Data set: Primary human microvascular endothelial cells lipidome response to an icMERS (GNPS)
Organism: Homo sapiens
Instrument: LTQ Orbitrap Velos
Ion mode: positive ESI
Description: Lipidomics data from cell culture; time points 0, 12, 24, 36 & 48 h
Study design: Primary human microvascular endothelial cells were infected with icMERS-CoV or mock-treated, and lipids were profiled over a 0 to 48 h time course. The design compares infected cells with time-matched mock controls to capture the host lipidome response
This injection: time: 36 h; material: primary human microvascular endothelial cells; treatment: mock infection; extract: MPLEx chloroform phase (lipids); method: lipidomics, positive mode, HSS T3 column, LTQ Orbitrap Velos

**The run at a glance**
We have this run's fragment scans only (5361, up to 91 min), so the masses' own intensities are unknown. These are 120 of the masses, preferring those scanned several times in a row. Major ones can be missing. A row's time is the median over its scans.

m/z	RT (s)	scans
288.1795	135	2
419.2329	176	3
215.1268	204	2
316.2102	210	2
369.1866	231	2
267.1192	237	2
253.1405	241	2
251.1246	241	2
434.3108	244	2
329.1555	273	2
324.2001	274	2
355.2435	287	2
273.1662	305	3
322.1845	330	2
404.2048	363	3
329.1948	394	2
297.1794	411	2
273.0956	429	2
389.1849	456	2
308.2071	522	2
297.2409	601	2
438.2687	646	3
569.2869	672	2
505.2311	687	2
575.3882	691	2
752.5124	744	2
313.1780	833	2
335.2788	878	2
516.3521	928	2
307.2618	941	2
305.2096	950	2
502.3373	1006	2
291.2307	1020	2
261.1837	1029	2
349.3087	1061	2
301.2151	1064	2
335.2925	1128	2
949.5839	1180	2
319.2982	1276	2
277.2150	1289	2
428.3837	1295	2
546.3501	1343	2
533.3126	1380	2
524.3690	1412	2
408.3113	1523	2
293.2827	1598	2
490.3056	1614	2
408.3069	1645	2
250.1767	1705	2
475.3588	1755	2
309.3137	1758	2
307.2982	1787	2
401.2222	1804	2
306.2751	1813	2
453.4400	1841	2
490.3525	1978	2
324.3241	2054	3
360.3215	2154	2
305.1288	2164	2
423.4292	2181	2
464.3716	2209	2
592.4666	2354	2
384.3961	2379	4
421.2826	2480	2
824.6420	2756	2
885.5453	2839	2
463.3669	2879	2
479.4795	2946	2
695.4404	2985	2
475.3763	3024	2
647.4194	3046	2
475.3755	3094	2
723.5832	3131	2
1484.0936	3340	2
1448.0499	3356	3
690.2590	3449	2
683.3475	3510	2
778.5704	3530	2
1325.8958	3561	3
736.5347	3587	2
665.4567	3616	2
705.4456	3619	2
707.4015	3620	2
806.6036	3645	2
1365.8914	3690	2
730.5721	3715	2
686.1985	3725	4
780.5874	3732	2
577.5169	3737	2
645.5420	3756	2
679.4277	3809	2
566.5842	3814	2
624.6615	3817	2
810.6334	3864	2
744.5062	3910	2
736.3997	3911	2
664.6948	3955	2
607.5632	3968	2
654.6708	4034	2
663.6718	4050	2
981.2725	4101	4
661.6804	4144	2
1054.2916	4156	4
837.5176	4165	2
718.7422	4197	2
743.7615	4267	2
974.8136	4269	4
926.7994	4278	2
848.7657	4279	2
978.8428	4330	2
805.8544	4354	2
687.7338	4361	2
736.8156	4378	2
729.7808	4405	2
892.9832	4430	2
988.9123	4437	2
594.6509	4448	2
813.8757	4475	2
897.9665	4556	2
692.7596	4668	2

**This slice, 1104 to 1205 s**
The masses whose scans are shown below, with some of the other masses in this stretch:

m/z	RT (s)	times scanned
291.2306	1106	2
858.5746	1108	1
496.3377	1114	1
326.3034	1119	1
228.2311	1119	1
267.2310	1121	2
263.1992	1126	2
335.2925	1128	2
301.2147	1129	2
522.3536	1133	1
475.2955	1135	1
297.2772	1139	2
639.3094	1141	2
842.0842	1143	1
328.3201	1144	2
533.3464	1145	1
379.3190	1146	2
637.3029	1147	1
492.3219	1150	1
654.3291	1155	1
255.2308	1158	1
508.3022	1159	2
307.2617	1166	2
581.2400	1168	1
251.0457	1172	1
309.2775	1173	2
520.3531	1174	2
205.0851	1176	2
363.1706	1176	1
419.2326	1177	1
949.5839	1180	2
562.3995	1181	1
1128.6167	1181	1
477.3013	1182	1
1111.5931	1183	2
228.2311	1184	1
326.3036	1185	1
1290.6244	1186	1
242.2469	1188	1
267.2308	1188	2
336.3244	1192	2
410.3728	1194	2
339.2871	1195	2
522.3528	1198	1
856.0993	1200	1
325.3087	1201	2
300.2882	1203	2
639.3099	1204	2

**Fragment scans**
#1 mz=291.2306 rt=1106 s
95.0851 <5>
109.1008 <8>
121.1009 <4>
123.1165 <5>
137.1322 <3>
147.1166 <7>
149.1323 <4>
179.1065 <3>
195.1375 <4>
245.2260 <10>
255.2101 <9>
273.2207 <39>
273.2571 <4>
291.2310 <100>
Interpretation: C19H31O2+; most likely C19H30O2 as [M+H]+. No structure assigned. Estimated probability 0.97.
Peak assignments:
- 95.0851 C7H11+
- 109.1008 C8H13+
- 121.1009 C9H13+
- 123.1165 C9H15+
- 137.1322 C10H17+
- 147.1166 C11H15+
- 149.1323 C11H17+
- 179.1065 C11H15O2+
- 195.1375 C12H19O2+ (C7H12 lost)
- 245.2260 C18H29+ (CH2O2 lost)
- 255.2101 C19H27+ (2 H2O lost)
- 273.2207 C19H29O+ (H2O lost)
- 291.2310 precursor

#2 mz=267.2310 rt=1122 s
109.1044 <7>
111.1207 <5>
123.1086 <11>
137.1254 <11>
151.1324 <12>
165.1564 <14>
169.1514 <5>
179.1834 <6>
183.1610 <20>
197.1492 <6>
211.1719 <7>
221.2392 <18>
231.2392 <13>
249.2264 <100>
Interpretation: Composition C17H31O2+; not identified further. A better scan would help confirm this. Much of the strong signal is not assigned to this ion.

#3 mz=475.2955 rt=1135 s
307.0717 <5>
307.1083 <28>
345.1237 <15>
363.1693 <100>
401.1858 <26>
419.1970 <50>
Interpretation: Best ion formula, uncertain: C28H44O4P+. Estimated probability 0.66.
Peak assignments:
- 307.1083 C16H20O4P+
- 363.1693 C20H28O4P+

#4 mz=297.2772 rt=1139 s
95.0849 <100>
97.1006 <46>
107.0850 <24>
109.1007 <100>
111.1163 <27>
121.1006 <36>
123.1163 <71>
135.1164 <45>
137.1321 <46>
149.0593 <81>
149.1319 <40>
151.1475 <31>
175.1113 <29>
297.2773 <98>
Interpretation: C19H37O2+; most likely C19H36O2 as [M+H]+. No structure assigned. Estimated probability 0.84.
Peak assignments:
- 95.0849 C7H11+
- 97.1006 C7H13+
- 107.0850 C8H11+
- 109.1007 C8H13+
- 111.1163 C8H15+
- 121.1006 C9H13+
- 123.1163 C9H15+
- 135.1164 C10H15+
- 137.1321 C10H17+
- 149.1319 C11H17+
- 151.1475 C11H19+
- 297.2773 precursor

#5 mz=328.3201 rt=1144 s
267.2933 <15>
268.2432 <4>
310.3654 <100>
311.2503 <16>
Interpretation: Best ion formula, uncertain: C20H42NO2+. Much of the strong signal is not assigned to this ion.

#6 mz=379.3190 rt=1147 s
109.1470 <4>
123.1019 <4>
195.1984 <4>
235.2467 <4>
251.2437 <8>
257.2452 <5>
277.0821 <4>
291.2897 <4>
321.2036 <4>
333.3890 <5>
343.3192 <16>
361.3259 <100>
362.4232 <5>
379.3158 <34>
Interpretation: Composition C24H43O3+; not identified further. A better scan would help confirm this. Much of the strong signal is not assigned to this ion.

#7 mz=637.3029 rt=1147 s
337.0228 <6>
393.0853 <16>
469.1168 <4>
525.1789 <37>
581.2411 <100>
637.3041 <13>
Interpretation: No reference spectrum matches. Formula candidates: C29H49O15+ 0.87. If right, neutral C29H48O15, [M+H]+. Assuming C29H49O15+: peaks explained: 581.2411 C25H41O15+, 525.1789 C21H33O15+, 469.1168 C17H25O15+, 393.0853 C11H21O15+. Losses from the precursor: C4H8 to 581.2411.

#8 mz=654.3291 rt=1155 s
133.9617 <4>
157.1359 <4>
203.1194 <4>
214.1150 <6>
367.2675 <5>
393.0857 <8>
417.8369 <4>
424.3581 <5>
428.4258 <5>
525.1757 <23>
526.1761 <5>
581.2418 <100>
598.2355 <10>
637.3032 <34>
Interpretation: Best ion formula, uncertain: C33H54NO8P2+. Estimated probability 0.58.
Structure candidates for C33H50O8P2 [M+NH4]+, most likely first:
- CC(C)(C)c1ccc(OP2(=O)OCC3(CO2)COP(=O)(Oc2ccc(C(C)(C)C)cc2C(C)(C)C)OC3)c(C(C)(C)C)c1: 0.33
- not listed: 0.67
Peak assignments:
- 393.0857 C15H23O8P2+
- 525.1757 C25H35O8P2+
- 581.2418 C29H43O8P2+ (C4H11N lost)
- 637.3032 C33H51O8P2+ (NH3 lost)

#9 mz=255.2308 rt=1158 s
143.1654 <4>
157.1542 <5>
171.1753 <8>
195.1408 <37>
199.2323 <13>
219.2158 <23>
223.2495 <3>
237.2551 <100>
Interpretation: Best ion formula, uncertain: C16H31O2+. Possibly formed in the source. Much of the strong signal is not assigned to this ion.

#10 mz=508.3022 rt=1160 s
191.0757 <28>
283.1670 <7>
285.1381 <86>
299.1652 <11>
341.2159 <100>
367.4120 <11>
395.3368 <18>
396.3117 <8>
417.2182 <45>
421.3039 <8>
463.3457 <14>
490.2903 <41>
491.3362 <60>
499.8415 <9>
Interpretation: Composition C31H42NO5+; not identified further. A better scan would help confirm this.

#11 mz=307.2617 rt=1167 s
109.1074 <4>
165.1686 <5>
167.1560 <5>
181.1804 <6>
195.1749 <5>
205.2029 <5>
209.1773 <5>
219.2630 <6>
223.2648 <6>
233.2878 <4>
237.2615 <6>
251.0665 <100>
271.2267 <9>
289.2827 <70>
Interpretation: Composition C20H35O2+; not identified further. A better scan would help confirm this. Much of the strong signal is not assigned to this ion.

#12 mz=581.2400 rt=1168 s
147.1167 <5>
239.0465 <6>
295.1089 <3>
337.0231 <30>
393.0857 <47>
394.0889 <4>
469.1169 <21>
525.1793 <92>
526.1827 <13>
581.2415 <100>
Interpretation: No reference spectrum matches. No formula scored well. Losses from the precursor: C4H8 to 525.1793. Small ions: 147.1167 C11H15+.

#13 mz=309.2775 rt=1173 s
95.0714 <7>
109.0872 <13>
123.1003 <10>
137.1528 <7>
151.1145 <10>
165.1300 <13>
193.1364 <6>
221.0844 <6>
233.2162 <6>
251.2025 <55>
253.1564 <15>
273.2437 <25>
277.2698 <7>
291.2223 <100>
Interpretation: Composition C20H37O2+; not identified further. A better scan would help confirm this. Much of the strong signal is not assigned to this ion.

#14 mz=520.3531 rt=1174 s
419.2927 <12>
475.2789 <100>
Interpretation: Best ion formula, uncertain: C30H51NO4P+. A better scan would help confirm this. Much of the strong signal is not assigned to this ion.

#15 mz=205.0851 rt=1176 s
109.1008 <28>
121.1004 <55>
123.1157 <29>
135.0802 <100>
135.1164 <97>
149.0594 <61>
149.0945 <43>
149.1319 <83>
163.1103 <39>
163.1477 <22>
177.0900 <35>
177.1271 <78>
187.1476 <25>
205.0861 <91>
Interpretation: Best ion formula, uncertain: C12H13O3+.

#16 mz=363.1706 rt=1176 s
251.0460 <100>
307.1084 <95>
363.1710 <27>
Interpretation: C20H28O4P+; most likely C20H27O4P as [M+H]+. No structure assigned. Estimated probability 0.72. Class: Organic phosphoric acids and derivatives.
Structure candidates for C20H27O4P [M+H]+, most likely first:
- bis(4-tert-butylphenyl) hydrogen phosphate, CC(C)(C)c1ccc(OP(=O)(O)Oc2ccc(C(C)(C)C)cc2)cc1: 0.28
- bis(2-tert-butylphenyl) hydrogen phosphate, CC(C)(C)c1ccccc1OP(=O)(O)Oc1ccccc1C(C)(C)C: 0.08
- not listed: 0.64
Peak assignments:
- 251.0460 C12H12O4P+
- 307.1084 C16H20O4P+ (C4H8 lost)
- 363.1710 precursor

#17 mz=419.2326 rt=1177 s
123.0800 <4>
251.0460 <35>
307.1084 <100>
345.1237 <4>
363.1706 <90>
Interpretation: C24H36O4P+; most likely C24H35O4P as [M+H]+. No structure assigned. Estimated probability 0.96.
Peak assignments:
- 123.0800 C8H11O+
- 251.0460 C12H12O4P+
- 307.1084 C16H20O4P+
- 363.1706 C20H28O4P+ (C4H8 lost)

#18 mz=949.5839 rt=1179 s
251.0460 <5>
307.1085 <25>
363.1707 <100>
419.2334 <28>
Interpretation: Best ion formula, uncertain: C56H87O8P2+. Estimated probability 0.68.
Peak assignments:
- 251.0460 C12H12O4P+
- 307.1085 C16H20O4P+
- 363.1707 C20H28O4P+

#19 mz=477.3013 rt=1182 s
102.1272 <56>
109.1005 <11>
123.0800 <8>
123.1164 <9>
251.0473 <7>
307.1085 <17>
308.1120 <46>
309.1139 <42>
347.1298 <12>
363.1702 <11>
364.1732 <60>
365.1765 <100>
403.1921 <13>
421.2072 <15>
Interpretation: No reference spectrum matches. No formula scored well. Small ions: 123.1164 C9H15+, 123.0800 C8H11O+, 109.1005 C8H13+, 102.1272 C6H16N+.

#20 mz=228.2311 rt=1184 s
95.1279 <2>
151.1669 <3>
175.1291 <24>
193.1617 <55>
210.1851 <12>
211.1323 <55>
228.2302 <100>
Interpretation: Composition C14H30NO+; not identified further. A better scan would help confirm this. Much of the strong signal is not assigned to this ion.

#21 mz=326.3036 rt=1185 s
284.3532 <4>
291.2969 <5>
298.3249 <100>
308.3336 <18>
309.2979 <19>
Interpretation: Composition C20H40NO2+; not identified further. A better scan would help confirm this. Much of the strong signal is not assigned to this ion.

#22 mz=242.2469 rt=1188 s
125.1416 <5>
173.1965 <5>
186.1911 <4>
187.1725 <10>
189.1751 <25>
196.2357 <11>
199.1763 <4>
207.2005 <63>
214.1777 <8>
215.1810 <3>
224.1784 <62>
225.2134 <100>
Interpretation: Best ion formula, uncertain: C15H32NO+. A better scan would help confirm this.

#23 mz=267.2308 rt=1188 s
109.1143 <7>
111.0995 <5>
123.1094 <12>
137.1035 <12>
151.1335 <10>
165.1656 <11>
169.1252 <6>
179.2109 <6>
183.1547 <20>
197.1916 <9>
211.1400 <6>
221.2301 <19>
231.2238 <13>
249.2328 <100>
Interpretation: Best ion formula, uncertain: C17H31O2+. A better scan would help confirm this. Much of the strong signal is not assigned to this ion.

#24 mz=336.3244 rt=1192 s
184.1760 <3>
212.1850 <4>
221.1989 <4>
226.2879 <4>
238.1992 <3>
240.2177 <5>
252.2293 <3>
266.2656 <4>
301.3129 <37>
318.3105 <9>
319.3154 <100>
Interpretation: Composition C22H42NO+; not identified further. A better scan would help confirm this. Much of the strong signal is not assigned to this ion.

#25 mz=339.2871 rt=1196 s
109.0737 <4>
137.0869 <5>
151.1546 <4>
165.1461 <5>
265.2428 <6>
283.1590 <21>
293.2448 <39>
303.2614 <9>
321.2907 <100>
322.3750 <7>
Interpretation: Composition C21H39O3+; not identified further. A better scan would help confirm this. Much of the strong signal is not assigned to this ion.

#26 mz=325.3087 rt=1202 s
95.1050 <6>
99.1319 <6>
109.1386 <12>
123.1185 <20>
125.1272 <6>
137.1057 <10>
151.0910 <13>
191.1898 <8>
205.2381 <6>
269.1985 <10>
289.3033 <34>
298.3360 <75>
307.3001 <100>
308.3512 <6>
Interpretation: Composition C21H41O2+; not identified further. A better scan would help confirm this. Much of the strong signal is not assigned to this ion.

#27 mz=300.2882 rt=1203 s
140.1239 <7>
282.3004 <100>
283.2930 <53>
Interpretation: Composition C18H38NO2+; not identified further. Much of the strong signal is not assigned to this ion.

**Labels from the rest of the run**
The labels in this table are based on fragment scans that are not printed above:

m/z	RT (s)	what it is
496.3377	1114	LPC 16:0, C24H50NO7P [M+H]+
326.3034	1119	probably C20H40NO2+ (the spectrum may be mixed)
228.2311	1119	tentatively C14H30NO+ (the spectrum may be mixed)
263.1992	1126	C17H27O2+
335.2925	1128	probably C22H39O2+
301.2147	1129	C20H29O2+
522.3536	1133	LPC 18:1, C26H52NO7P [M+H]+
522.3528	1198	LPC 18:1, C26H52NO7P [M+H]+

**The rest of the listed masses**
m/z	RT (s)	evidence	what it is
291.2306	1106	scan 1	probably C19H30O2 [M+H]+
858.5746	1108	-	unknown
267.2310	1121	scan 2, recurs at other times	probably C17H31O2+ (the spectrum may be mixed) (perhaps background, or a peak's tail)
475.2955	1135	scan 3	tentatively C28H44O4P+
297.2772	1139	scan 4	probably C19H36O2 [M+H]+
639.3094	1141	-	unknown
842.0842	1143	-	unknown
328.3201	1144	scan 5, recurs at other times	tentatively C20H42NO2+ (the spectrum may be mixed) (perhaps background, or a peak's tail)
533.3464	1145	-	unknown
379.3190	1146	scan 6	probably C24H43O3+ (the spectrum may be mixed)
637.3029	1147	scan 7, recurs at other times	unknown (perhaps background, or a peak's tail)
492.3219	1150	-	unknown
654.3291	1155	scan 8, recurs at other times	tentatively C33H54NO8P2+ (perhaps background, or a peak's tail)
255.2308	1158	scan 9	tentatively C16H31O2+ (the spectrum may be mixed)
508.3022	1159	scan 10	probably C31H42NO5+
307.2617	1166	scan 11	probably C20H35O2+ (the spectrum may be mixed)
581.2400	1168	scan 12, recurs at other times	unknown (perhaps background, or a peak's tail)
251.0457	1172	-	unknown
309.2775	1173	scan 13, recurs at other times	probably C20H37O2+ (the spectrum may be mixed) (perhaps background, or a peak's tail)
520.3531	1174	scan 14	tentatively C30H51NO4P+ (the spectrum may be mixed)
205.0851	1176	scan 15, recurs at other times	tentatively C12H13O3+ (perhaps background, or a peak's tail)
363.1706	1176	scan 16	probably C20H27O4P [M+H]+
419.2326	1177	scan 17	probably C24H35O4P [M+H]+
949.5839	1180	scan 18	tentatively C56H87O8P2+
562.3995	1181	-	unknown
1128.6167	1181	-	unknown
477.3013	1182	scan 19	unknown
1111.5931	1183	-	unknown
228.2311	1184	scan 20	probably C14H30NO+ (the spectrum may be mixed)
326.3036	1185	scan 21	probably C20H40NO2+ (the spectrum may be mixed)
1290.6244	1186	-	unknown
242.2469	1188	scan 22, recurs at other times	tentatively C15H32NO+ (perhaps background, or a peak's tail)
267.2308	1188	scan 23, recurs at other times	tentatively C17H31O2+ (the spectrum may be mixed) (perhaps background, or a peak's tail)
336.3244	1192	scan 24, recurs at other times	probably C22H42NO+ (the spectrum may be mixed) (perhaps background, or a peak's tail)
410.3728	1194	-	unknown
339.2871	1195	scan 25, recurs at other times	probably C21H39O3+ (the spectrum may be mixed) (perhaps background, or a peak's tail)
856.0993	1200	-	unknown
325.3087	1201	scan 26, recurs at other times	probably C21H41O2+ (the spectrum may be mixed) (perhaps background, or a peak's tail)
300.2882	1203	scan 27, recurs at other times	probably C18H38NO2+ (the spectrum may be mixed) (perhaps background, or a peak's tail)
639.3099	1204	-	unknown